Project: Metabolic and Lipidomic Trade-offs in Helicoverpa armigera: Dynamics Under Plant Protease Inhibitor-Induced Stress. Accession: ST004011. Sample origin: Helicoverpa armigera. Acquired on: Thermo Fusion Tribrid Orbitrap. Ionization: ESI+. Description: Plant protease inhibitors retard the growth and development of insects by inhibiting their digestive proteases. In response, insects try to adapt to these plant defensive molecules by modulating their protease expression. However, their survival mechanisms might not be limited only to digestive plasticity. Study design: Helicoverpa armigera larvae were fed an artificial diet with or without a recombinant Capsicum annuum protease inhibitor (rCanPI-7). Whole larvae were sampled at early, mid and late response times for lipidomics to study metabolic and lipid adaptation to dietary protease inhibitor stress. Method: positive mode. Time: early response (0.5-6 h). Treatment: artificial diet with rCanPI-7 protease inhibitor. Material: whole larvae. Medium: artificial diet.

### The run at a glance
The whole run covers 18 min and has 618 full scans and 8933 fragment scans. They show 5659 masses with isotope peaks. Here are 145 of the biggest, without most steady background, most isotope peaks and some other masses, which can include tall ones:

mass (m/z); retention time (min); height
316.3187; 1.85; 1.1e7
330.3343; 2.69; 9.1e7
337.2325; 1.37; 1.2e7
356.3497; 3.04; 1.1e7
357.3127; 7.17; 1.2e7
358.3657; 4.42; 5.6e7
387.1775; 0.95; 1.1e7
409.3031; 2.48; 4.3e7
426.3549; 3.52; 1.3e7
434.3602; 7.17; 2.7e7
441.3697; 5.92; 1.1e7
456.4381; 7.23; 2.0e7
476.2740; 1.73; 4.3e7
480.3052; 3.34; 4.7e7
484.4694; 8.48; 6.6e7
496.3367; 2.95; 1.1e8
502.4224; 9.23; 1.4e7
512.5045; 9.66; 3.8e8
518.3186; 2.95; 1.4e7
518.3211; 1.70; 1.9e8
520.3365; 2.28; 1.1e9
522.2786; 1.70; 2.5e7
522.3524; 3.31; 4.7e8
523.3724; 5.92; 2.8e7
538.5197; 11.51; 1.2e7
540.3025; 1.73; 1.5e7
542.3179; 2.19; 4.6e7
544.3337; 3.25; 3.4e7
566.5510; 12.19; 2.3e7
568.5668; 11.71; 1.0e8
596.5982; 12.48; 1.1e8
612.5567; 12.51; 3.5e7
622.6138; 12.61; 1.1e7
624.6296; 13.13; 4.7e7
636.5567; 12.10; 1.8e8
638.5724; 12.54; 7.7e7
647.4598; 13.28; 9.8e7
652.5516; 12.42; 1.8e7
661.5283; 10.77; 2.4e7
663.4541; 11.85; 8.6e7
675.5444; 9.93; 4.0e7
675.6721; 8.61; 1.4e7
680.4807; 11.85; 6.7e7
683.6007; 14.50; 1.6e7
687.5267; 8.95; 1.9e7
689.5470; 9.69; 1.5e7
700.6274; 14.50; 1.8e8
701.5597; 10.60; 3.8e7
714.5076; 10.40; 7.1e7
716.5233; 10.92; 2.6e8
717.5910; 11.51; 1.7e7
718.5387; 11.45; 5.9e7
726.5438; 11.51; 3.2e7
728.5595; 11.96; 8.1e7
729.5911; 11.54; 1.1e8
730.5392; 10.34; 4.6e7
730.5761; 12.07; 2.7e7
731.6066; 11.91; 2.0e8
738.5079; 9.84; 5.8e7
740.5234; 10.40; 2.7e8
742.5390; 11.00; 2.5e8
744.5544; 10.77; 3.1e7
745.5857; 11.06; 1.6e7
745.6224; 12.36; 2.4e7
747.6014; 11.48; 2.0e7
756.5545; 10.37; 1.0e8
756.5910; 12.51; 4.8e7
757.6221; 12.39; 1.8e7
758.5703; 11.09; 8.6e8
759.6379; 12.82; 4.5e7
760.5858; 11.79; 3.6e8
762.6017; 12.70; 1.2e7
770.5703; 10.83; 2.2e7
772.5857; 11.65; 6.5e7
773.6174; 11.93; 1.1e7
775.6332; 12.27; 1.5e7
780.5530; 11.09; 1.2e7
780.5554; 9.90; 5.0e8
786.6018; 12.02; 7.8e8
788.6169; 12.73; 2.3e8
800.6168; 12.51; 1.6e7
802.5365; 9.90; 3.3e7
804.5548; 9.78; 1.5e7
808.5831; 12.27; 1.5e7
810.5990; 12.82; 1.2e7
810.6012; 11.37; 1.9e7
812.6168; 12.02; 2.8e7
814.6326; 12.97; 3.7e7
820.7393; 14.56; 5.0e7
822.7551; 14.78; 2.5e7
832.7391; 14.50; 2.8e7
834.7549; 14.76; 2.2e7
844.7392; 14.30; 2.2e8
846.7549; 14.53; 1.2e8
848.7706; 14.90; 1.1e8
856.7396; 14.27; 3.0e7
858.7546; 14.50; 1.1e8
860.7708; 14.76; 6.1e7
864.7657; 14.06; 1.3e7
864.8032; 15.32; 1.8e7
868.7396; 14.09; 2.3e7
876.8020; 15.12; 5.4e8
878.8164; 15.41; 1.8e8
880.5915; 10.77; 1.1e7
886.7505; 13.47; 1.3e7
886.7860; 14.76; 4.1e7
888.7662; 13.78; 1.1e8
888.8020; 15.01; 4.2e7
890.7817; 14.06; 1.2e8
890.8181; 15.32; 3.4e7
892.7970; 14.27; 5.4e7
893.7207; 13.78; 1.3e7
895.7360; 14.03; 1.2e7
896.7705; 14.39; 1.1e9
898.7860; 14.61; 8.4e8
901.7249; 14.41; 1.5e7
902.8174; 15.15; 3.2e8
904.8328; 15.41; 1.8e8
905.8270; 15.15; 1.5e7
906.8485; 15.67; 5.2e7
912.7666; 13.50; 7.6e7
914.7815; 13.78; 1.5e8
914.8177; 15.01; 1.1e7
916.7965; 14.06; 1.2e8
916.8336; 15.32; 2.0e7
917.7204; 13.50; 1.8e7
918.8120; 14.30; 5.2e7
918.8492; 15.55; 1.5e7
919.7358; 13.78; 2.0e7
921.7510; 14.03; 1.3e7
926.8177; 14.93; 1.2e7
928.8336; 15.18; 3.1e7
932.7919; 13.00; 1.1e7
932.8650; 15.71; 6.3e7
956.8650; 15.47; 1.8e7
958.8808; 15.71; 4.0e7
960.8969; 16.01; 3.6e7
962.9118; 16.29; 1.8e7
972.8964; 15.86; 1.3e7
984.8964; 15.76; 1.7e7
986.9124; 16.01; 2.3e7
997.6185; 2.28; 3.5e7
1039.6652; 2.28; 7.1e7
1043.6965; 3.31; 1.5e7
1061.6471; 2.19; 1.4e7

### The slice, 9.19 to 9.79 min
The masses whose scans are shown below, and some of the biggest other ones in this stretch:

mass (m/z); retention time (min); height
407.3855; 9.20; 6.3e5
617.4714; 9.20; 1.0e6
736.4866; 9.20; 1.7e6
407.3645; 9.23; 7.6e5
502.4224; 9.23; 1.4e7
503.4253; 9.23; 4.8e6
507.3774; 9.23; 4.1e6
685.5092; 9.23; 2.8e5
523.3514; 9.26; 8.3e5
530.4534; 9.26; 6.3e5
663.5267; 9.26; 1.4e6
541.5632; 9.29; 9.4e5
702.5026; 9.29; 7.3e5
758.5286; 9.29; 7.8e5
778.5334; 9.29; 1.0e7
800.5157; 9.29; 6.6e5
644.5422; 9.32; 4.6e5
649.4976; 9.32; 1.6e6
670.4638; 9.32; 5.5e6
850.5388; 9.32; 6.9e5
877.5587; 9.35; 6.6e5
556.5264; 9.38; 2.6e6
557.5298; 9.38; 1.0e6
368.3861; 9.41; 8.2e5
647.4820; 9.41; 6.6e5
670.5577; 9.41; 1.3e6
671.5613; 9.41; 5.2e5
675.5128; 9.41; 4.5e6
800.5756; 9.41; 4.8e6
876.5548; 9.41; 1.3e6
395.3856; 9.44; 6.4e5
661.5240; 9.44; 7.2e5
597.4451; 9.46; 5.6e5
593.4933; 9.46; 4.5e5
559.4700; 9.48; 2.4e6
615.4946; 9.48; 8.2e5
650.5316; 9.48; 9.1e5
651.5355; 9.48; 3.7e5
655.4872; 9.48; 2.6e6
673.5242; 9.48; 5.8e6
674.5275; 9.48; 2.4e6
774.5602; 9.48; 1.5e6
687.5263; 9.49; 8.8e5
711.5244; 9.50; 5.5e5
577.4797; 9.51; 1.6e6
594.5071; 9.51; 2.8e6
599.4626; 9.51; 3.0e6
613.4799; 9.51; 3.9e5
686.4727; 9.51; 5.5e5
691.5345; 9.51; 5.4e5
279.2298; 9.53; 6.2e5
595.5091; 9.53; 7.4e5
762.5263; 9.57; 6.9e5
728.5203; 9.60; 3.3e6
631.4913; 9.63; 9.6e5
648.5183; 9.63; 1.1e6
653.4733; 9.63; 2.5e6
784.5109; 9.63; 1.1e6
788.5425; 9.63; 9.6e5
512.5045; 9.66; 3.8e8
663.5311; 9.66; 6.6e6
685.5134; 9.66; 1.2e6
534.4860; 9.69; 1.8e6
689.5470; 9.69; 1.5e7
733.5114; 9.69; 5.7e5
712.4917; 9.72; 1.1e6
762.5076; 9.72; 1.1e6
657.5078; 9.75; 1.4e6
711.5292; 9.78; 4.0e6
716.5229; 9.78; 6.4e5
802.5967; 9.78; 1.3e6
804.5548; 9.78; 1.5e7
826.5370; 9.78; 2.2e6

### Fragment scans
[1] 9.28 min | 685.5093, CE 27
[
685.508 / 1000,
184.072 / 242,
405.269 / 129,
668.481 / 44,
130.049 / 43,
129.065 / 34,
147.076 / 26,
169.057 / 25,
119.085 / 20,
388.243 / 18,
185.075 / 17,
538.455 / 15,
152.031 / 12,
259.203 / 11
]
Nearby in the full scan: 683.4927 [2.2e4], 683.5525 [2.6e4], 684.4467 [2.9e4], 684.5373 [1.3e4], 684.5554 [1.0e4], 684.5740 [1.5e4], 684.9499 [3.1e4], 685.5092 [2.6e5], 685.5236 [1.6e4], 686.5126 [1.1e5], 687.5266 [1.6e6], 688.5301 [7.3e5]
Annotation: Losses from the precursor: NH3 to 668.481. By mass alone: 130.049 C5H8NO3+, 119.085 C9H11+. No formula scored well. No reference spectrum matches.

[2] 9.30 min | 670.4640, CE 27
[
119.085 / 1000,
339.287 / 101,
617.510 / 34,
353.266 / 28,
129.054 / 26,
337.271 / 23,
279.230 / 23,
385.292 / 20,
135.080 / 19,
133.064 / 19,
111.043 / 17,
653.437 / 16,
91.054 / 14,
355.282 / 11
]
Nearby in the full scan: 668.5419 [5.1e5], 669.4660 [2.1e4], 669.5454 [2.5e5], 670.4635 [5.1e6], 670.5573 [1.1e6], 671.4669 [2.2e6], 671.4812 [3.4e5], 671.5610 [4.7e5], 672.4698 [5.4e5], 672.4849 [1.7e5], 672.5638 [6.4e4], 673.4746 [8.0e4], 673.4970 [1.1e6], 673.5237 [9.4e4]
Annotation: Best ion formula, uncertain: C40H64NO7+. This scan alone may not settle the call.
Peak assignments:
- 119.085 C9H11+
- 339.287 C21H39O3+

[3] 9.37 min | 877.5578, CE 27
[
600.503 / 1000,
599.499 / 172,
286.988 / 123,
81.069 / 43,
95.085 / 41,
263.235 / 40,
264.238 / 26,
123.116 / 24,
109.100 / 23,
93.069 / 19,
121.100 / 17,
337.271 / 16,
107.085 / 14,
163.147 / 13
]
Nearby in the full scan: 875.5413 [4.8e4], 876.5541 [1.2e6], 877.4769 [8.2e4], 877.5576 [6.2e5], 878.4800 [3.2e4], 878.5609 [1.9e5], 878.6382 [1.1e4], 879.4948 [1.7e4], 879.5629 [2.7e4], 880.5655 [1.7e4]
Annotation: Probably PI 36:4, C45H79O13P, as [M+NH4]+. The selected precursor is its M+1 isotope peak.

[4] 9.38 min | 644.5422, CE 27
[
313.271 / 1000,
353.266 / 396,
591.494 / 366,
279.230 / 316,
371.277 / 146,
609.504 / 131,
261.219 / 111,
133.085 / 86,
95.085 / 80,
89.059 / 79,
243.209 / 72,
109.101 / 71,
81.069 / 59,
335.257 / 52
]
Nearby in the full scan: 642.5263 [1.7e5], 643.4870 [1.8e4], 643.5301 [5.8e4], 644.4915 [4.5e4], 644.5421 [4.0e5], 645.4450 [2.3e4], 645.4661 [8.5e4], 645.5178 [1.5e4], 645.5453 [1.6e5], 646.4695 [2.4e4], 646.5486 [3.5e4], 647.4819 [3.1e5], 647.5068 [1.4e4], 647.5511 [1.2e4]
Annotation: Best ion formula, uncertain: C37H74NO7+.
Peak assignments:
- 81.069 C6H9+
- 95.085 C7H11+
- 109.101 C8H13+
- 243.209 C18H27+
- 261.219 C18H29O+
- 279.230 C18H31O2+
- 313.271 C19H37O3+
- 335.257 C21H35O3+
- 353.266 C21H37O4+
- 371.277 C21H39O5+
- 591.494 C37H67O5+ loss of 2 H2O + NH3
- 609.504 C37H69O6+ loss of H2O + NH3

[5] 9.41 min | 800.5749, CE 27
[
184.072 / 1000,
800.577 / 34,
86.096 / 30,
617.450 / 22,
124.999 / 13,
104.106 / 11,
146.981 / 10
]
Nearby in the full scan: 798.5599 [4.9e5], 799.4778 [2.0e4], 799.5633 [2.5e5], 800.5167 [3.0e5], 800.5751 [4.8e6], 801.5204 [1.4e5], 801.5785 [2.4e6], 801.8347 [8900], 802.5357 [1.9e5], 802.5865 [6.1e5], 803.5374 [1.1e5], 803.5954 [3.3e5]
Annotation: Best ion formula, uncertain: C44H83NO9P+.
Peak assignments:
- 184.072 C5H15NO4P+
- 800.577 C44H83NO9P+ (precursor)

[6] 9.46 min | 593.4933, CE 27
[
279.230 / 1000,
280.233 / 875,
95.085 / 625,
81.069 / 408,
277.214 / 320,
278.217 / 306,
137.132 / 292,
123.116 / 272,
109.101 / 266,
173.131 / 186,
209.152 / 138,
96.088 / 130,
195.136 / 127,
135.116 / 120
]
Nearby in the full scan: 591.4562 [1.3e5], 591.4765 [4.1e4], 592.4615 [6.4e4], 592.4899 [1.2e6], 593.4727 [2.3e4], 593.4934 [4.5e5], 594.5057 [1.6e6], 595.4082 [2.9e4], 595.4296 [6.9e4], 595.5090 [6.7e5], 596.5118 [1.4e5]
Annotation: By mass alone: 137.132 C10H17+, 135.116 C10H15+, 123.116 C9H15+, 109.101 C8H13+, 95.085 C7H11+, 81.069 C6H9+. No formula scored well. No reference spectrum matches.

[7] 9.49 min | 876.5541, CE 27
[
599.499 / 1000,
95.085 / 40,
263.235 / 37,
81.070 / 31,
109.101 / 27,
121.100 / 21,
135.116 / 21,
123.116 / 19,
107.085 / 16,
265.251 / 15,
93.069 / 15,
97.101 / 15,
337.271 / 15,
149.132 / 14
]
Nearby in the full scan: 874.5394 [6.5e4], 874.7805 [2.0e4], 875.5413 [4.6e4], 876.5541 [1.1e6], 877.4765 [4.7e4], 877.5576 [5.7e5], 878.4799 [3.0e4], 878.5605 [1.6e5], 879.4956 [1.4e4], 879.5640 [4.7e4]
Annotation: A weak lead: PI 36:4, C45H79O13P, [M+NH4]+.
Peak assignments:
- 599.499 C39H67O4+

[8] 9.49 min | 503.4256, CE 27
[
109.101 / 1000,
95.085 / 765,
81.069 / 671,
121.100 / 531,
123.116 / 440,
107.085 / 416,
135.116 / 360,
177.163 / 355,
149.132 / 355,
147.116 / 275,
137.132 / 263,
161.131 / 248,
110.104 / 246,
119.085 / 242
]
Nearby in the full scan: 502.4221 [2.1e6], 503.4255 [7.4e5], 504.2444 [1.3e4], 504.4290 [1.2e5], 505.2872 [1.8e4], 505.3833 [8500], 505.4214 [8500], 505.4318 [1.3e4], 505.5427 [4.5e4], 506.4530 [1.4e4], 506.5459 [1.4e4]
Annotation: C32H56NO3+; most likely C32H52O3 as [M+NH4]+. No structure assigned. The selected precursor is its M+1 isotope peak.

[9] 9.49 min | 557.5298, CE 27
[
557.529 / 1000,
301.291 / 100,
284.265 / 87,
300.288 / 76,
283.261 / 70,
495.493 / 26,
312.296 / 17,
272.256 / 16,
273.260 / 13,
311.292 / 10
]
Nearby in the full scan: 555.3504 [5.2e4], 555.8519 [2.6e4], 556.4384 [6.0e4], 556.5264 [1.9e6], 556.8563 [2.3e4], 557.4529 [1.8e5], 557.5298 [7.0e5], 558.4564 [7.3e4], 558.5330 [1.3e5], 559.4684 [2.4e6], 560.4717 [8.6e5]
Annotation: Best ion formula, uncertain: C34H70NO4+. The selected precursor is its M+1 isotope peak.

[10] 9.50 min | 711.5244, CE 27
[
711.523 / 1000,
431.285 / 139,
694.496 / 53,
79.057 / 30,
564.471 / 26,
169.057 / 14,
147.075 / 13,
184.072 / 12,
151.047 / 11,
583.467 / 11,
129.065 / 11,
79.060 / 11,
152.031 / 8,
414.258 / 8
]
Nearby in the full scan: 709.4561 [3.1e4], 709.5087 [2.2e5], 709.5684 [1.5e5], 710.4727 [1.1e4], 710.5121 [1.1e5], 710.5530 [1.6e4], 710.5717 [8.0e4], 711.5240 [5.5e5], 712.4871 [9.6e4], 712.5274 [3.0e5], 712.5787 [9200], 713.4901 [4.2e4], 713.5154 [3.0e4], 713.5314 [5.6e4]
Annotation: Losses from the precursor: NH3 to 694.496. No formula scored well. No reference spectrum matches.

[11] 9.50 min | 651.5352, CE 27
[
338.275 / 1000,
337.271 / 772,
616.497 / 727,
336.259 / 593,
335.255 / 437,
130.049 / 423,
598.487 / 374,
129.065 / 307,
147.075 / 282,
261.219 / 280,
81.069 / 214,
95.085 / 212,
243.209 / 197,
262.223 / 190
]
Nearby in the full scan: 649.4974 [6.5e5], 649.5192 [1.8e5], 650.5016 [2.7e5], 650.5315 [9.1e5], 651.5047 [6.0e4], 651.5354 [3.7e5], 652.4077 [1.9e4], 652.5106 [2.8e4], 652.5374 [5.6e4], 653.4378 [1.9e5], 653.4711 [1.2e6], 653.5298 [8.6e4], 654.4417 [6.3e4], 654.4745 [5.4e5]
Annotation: Best ion formula, uncertain: C39H72NO6+. The selected precursor is its M+1 isotope peak.

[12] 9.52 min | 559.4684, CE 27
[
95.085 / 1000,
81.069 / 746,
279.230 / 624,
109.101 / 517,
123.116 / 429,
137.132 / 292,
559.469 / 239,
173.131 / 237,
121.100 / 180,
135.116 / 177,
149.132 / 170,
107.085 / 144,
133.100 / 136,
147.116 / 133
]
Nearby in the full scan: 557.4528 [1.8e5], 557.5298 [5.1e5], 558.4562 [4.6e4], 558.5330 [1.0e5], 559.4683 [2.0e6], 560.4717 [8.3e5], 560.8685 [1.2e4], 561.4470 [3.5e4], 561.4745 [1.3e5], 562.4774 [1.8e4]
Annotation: Best ion formula, uncertain: C36H63O4+.
Peak assignments:
- 81.069 C6H9+
- 95.085 C7H11+
- 107.085 C8H11+
- 109.101 C8H13+
- 121.100 C9H13+
- 123.116 C9H15+
- 133.100 C10H13+
- 135.116 C10H15+
- 137.132 C10H17+
- 147.116 C11H15+
- 149.132 C11H17+
- 173.131 C13H17+
- 279.230 C18H31O2+
- 559.469 C36H63O4+ (precursor)

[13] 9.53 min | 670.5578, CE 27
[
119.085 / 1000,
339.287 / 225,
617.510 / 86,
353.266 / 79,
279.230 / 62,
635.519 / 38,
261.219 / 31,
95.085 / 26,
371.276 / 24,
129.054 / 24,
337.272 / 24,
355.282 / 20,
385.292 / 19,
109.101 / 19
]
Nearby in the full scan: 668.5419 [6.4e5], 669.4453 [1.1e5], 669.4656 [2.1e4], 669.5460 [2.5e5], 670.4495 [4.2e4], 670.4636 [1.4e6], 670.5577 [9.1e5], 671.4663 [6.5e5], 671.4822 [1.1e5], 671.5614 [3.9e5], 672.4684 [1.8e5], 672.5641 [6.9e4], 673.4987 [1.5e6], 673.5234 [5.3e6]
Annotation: Best ion formula, uncertain: C39H74NO7+. The selected precursor is its M+2 isotope peak. The spectrum may be mixed.

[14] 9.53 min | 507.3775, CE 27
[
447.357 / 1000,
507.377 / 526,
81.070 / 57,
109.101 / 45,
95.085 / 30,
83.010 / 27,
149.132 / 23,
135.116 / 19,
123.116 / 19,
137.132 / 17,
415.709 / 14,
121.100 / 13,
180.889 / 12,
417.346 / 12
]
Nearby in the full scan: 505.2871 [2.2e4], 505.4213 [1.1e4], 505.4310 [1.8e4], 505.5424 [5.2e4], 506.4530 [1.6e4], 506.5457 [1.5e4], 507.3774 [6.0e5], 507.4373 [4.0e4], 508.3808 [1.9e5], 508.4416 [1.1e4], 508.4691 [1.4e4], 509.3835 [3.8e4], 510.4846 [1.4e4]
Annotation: C32H52NaO3+; most likely C32H52O3 as [M+Na]+. No structure assigned.
Peak assignments:
- 81.070 C6H9+
- 109.101 C8H13+
- 447.357 C30H48NaO+ loss of C2H4O2
- 507.377 C32H52NaO3+ (precursor)

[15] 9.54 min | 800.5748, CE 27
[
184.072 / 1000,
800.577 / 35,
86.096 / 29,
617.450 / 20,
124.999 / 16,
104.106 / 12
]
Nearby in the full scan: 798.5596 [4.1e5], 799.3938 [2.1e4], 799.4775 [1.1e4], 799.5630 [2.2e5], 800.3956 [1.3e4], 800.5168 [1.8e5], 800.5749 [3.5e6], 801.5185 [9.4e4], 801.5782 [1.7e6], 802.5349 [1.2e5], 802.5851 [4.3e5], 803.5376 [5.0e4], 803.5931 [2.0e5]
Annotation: Best ion formula, uncertain: C44H83NO9P+.
Peak assignments:
- 184.072 C5H15NO4P+
- 800.577 C44H83NO9P+ (precursor)

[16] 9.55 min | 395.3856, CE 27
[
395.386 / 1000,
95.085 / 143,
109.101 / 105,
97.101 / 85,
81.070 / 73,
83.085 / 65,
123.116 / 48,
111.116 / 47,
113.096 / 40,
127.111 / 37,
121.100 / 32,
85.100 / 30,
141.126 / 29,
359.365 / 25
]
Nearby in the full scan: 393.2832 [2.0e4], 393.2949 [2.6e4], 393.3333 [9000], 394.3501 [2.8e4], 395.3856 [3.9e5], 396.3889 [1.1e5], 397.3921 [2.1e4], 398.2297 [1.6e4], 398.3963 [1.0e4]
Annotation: A weak lead: FA 26:1, C26H50O2, [M+H]+.
Peak assignments:
- 81.070 C6H9+
- 83.085 C6H11+
- 85.100 C6H13+
- 95.085 C7H11+
- 97.101 C7H13+
- 109.101 C8H13+
- 111.116 C8H15+
- 113.096 C7H13O+
- 121.100 C9H13+
- 123.116 C9H15+
- 127.111 C8H15O+
- 141.126 C9H17O+
- 359.365 C26H47+ loss of 2 H2O
- 395.386 C26H51O2+ (precursor)

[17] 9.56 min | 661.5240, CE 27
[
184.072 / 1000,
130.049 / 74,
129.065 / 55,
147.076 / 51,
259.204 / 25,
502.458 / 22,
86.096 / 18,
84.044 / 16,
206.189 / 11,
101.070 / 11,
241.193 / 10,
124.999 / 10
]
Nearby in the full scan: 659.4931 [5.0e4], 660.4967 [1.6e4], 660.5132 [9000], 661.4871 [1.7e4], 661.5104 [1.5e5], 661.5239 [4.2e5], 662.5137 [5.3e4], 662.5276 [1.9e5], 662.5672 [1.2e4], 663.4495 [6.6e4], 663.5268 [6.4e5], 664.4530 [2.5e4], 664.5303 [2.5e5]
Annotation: C36H74N2O6P+; most likely C36H73N2O6P as [M+H]+. No structure assigned. Class: Sphingolipids. This scan alone may not settle the call.
Peak assignments:
- 129.065 C5H9N2O2+
- 130.049 C5H8NO3+
- 147.076 C5H11N2O3+
- 184.072 C5H15NO4P+

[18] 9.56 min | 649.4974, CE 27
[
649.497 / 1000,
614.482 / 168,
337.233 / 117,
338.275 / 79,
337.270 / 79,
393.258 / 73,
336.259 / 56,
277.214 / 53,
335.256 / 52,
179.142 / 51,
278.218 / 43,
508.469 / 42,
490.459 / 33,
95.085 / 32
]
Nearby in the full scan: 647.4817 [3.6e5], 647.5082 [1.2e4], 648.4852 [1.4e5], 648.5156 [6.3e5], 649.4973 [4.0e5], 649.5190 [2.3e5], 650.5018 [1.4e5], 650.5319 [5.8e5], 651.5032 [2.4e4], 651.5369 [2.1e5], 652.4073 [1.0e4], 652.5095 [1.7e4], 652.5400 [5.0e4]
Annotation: Best ion formula, uncertain: C37H70NaO7+.
Peak assignments:
- 95.085 C7H11+
- 179.142 C12H19O+
- 393.258 C21H38NaO5+
- 649.497 C37H70NaO7+ (precursor)

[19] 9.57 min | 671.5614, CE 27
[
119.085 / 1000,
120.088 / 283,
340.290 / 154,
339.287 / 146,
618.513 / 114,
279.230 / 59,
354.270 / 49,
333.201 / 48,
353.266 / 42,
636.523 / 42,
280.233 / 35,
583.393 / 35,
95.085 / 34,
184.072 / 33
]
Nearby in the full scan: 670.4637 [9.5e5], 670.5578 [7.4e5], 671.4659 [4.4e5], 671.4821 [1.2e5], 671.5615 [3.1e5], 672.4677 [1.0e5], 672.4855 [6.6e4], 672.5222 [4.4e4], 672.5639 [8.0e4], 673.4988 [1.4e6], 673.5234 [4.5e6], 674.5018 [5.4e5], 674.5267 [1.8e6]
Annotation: Best ion formula, uncertain: C39H76NO7+. The spectrum may be mixed.

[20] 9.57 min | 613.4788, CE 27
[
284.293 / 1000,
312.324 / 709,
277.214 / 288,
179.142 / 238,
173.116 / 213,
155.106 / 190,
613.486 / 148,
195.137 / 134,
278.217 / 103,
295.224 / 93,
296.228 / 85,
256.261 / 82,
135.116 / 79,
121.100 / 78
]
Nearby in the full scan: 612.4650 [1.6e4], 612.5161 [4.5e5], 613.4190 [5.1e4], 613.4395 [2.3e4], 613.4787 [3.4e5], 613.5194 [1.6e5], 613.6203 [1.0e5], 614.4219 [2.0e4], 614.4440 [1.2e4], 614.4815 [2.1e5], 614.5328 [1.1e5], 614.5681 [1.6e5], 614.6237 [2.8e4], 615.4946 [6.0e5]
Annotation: By mass alone: 135.116 C10H15+, 121.100 C9H13+. Candidate ion formulas, none certain: C34H65N2O7+ 0.42. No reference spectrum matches.

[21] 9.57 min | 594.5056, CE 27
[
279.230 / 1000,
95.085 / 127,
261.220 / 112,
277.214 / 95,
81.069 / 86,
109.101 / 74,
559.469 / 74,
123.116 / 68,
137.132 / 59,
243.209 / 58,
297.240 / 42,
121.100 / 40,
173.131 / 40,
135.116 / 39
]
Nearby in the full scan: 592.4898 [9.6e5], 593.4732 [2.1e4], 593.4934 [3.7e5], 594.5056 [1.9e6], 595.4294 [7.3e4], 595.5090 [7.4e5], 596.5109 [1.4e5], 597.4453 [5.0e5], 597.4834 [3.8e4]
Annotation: C36H68NO5+; most likely C36H64O5 as [M+NH4]+. No structure assigned.
Peak assignments:
- 81.069 C6H9+
- 95.085 C7H11+
- 109.101 C8H13+
- 121.100 C9H13+
- 123.116 C9H15+
- 137.132 C10H17+
- 243.209 C18H27+
- 261.220 C18H29O+
- 277.214 C18H29O2+
- 279.230 C18H31O2+
- 297.240 C18H33O3+
- 559.469 C36H63O4+ loss of H2O + NH3

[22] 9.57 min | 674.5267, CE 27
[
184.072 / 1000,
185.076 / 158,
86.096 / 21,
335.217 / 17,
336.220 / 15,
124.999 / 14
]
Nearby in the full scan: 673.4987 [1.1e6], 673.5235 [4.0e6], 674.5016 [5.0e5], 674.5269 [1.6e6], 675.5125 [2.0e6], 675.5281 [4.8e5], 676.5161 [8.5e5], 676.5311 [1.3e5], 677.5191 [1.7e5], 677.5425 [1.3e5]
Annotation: Probably SM 32:2;O2, C37H73N2O6P, as [M+H]+. The selected precursor is its M+1 isotope peak.

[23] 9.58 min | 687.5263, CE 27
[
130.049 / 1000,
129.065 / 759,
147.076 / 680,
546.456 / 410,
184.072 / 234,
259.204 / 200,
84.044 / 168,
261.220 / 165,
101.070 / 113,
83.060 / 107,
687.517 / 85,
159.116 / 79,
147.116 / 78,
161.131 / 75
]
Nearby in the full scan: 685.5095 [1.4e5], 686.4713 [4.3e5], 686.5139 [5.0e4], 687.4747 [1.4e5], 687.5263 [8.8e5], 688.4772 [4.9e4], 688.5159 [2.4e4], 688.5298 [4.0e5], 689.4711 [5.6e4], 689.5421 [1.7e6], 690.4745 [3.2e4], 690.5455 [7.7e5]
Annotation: [M+H]+ of C41H70N2O6; a weak lead is CCCCCC=CCC=CCCCCCCCC(=O)OC(C)CCCC=CCC=CCCCCCCCC(=O)NC(CCC(N)=O)C(=O)O or something close to it.
Peak assignments:
- 83.060 C4H7N2+
- 84.044 C4H6NO+
- 101.070 C4H9N2O+
- 129.065 C5H9N2O2+
- 130.049 C5H8NO3+
- 147.076 C5H11N2O3+
- 147.116 C11H15+
- 159.116 C12H15+
- 161.131 C12H17+
- 259.204 C18H27O+
- 261.220 C18H29O+
Possible structures for C41H70N2O6 [M+H]+ (probability):
- CCCCCC=CCC=CCCCCCCCC(=O)OC(C)CCCC=CCC=CCCCCCCCC(=O)NC(CCC(N)=O)C(=O)O 0.28
- CCCCCC=CCC=CCCCCCCCC(=O)OC(C=CCC=CCCCCC)CCCCCCC(=O)NC(CCC(N)=O)C(=O)O (in silico) 0.04
- other 0.68

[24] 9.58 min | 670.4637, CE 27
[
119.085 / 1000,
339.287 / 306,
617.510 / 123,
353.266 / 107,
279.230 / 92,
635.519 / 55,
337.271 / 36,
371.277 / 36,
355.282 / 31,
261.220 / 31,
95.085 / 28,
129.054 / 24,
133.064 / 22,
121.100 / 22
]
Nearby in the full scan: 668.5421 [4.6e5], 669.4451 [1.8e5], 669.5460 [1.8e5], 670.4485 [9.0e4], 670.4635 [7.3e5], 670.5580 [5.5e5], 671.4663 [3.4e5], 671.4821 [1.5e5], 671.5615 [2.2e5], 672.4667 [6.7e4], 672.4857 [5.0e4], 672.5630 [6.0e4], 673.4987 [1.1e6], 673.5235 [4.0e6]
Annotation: Best ion formula, uncertain: C40H64NO7+. This scan alone may not settle the call.
Peak assignments:
- 119.085 C9H11+
- 279.230 C18H31O2+
- 339.287 C21H39O3+
- 353.266 C21H37O4+

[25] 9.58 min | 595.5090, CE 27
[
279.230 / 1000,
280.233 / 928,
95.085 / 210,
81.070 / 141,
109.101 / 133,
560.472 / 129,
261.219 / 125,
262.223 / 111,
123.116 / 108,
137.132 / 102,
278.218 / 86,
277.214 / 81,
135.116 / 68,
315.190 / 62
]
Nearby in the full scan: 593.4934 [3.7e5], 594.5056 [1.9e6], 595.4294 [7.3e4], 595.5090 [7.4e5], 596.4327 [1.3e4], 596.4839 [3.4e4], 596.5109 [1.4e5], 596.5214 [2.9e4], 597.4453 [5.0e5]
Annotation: Best ion formula, uncertain: C36H68NO5+. The selected precursor is its M+1 isotope peak.

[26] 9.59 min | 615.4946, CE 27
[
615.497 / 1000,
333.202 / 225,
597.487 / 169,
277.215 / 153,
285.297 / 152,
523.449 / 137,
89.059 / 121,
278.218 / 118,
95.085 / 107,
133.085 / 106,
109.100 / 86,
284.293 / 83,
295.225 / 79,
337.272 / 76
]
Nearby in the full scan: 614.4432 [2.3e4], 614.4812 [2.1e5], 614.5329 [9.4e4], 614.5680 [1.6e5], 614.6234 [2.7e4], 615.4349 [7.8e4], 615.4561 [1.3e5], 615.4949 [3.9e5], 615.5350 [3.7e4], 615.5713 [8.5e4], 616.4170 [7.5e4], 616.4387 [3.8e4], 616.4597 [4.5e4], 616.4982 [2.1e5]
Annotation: Best ion formula, uncertain: C39H67O5+.
Peak assignments:
- 95.085 C7H11+
- 109.100 C8H13+
- 277.215 C18H29O2+
- 295.225 C18H31O3+
- 333.202 C20H29O4+
- 337.272 C21H37O3+
- 523.449 C36H59O2+ loss of C3H8O3
- 597.487 C39H65O4+ loss of H2O
- 615.497 C39H67O5+ (precursor)

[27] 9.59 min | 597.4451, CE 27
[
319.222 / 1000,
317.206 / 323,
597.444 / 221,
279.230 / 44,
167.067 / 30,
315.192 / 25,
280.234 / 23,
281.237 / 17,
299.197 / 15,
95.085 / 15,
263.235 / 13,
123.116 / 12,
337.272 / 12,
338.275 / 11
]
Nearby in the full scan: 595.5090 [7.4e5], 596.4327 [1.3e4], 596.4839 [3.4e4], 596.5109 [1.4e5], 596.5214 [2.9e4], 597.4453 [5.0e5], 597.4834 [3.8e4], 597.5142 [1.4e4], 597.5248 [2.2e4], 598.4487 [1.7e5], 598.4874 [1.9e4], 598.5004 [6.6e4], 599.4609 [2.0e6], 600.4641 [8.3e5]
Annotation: C36H62NaO5+; most likely C36H62O5 as [M+Na]+. No structure assigned. Another ion of the same compound would help confirm this.
Peak assignments:
- 317.206 C18H30NaO3+
- 319.222 C18H32NaO3+
- 597.444 C36H62NaO5+ (precursor)

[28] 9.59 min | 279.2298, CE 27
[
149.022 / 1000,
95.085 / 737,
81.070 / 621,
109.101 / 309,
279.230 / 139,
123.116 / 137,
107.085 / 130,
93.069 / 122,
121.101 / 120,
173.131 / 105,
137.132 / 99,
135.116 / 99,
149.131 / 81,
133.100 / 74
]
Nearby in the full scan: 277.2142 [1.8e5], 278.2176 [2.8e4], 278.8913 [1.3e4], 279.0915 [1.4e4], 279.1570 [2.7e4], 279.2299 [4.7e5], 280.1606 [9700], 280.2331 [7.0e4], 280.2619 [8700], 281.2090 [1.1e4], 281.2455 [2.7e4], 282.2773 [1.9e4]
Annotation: Composition C18H31O2+; not identified further.
Peak assignments:
- 81.070 C6H9+
- 93.069 C7H9+
- 95.085 C7H11+
- 107.085 C8H11+
- 109.101 C8H13+
- 121.101 C9H13+
- 123.116 C9H15+
- 133.100 C10H13+
- 135.116 C10H15+
- 137.132 C10H17+
- 149.131 C11H17+
- 279.230 C18H31O2+ (precursor)

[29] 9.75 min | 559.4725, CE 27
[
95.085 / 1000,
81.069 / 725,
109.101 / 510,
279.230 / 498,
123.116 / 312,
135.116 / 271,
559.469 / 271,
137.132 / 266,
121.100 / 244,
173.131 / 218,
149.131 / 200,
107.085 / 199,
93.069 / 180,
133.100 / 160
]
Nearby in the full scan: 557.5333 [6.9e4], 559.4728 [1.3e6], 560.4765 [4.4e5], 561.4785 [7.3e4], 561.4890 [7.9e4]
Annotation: Elutes with scan 21, and together they fit one molecule, C36H64O5, as [M+NH4]+ there and [M+H-H2O]+ here. The ion is then C36H63O4+.
Peak assignments:
- 81.069 C6H9+
- 93.069 C7H9+
- 95.085 C7H11+
- 107.085 C8H11+
- 109.101 C8H13+
- 121.100 C9H13+
- 123.116 C9H15+
- 133.100 C10H13+
- 135.116 C10H15+
- 137.132 C10H17+
- 149.131 C11H17+
- 173.131 C13H17+
- 279.230 C18H31O2+
- 559.469 C36H63O4+ (precursor)

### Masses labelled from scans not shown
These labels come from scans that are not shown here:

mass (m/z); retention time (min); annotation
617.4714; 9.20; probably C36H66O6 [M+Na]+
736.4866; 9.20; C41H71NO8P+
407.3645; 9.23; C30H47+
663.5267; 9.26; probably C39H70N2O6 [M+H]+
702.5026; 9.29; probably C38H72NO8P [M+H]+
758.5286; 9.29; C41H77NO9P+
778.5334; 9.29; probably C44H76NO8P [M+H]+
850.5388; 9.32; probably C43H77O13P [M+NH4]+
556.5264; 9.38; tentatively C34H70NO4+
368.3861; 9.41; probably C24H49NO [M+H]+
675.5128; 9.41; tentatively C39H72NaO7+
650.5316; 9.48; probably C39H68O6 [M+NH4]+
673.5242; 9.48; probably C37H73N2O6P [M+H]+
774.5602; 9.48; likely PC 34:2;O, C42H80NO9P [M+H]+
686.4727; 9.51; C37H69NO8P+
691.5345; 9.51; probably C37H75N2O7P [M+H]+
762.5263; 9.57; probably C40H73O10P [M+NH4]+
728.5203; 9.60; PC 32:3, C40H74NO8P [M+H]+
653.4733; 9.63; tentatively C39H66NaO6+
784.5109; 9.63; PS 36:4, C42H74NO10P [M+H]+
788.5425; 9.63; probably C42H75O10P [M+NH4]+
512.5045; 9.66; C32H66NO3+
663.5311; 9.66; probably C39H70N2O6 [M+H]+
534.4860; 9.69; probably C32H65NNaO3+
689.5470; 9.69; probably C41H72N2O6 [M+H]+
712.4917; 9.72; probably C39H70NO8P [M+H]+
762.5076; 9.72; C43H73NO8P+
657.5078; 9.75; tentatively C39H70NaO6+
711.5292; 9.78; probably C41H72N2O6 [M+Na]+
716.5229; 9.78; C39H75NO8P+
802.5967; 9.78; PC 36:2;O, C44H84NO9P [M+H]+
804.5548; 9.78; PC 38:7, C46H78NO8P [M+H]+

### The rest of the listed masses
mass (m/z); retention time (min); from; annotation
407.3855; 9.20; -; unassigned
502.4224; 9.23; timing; probably [M+NH4]+ of the molecule that gives 507.3774 (C32H52O3)
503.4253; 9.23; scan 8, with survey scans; probably an isotope peak of 502.4224
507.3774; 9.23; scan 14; probably C32H52O3 [M+Na]+
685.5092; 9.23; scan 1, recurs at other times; unassigned (perhaps background, or a peak's tail)
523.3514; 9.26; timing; probably [M+K]+ of the molecule that gives 507.3774 (C32H52O3)
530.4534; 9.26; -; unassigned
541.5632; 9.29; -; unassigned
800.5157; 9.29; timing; probably [M+Na]+ of the molecule that gives 778.5334 (C44H76NO8P)
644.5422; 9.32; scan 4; tentatively C37H74NO7+
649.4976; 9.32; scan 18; tentatively C37H70NaO7+
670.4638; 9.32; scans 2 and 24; tentatively C40H64NO7+
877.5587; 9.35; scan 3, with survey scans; probably an isotope peak of 876.5548
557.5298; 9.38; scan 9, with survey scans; probably an isotope peak of 556.5264
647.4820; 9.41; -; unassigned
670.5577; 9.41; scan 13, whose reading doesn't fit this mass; unassigned
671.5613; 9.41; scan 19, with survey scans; probably an isotope peak of 670.5577
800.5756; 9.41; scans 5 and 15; tentatively C44H83NO9P+
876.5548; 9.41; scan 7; tentatively PI 36:4, C45H79O13P [M+NH4]+
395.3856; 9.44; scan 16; tentatively FA 26:1, C26H50O2 [M+H]+
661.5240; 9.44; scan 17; probably C36H73N2O6P [M+H]+
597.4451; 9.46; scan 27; probably C36H62O5 [M+Na]+
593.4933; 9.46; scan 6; unassigned
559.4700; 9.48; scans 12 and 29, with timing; probably [M+H-H2O]+ of the molecule that gives 594.5071 (C36H64O5)
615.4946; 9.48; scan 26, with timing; probably [M+H-H2O]+ of the molecule that gives 650.5316 (C39H68O6)
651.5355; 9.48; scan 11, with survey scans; probably an isotope peak of 650.5316
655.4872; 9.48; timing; probably [M+Na]+ of the molecule that gives 650.5316 (C39H68O6)
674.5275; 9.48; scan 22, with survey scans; probably an isotope peak of 673.5242
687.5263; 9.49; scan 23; tentatively CCCCCC=CCC=CCCCCCCCC(=O)OC(C)CCCC=CCC=CCCCCCCCC(=O)NC(CCC(N)=O)C(=O)O or an isomer, C41H70N2O6 [M+H]+
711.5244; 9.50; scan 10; unassigned
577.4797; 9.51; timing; probably [M+H]+ of the molecule that gives 594.5071 (C36H64O5)
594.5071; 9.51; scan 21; probably C36H64O5 [M+NH4]+
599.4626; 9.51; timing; probably [M+Na]+ of the molecule that gives 594.5071 (C36H64O5)
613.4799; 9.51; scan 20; unassigned
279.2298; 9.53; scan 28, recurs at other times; C18H31O2+ (perhaps background, or a peak's tail)
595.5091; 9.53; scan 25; perhaps an isotope peak of C36H68NO5+
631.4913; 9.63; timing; probably [M+H]+ of the molecule that gives 653.4733 (tentatively C39H66O6)
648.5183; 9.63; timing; probably [M+NH4]+ of the molecule that gives 653.4733 (tentatively C39H66O6)
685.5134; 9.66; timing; probably [M+Na]+ of the molecule that gives 663.5311 (C39H70N2O6)
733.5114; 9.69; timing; probably [M+2Na-H]+ of the molecule that gives 689.5470 (C41H72N2O6)
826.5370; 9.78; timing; probably [M+Na]+ of the molecule that gives 804.5548 (PC 38:7)

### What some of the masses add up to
- At 9.23 min, 3 masses probably come from one molecule, C32H52O3: 507.3774 [M+Na]+, 502.4224 [M+NH4]+ and 523.3514 [M+K]+.
- At 9.29 min, 2 masses probably come from one molecule, C44H76NO8P: 778.5334 [M+H]+ and 800.5157 [M+Na]+.
- At 9.48 min, 3 masses probably come from one molecule, C39H68O6: 650.5316 [M+NH4]+, 655.4872 [M+Na]+ and 615.4946 [M+H-H2O]+.
- At 9.51 min, 4 masses probably come from one molecule, C36H64O5: 594.5071 [M+NH4]+, 577.4797 [M+H]+, 599.4626 [M+Na]+ and 559.4700 [M+H-H2O]+.
- At 9.63 min, 3 masses probably come from one molecule, C39H66O6: 653.4733 [M+Na]+, 631.4913 [M+H]+ and 648.5183 [M+NH4]+.
- At 9.66 min, 2 masses probably come from one molecule, C39H70N2O6: 663.5311 [M+H]+ and 685.5134 [M+Na]+.
- At 9.69 min, 2 masses probably come from one molecule, C41H72N2O6: 689.5470 [M+H]+ and 733.5114 [M+2Na-H]+.
- At 9.78 min, 2 masses probably come from one molecule, PC 38:7 (C46H78NO8P): 804.5548 [M+H]+ and 826.5370 [M+Na]+.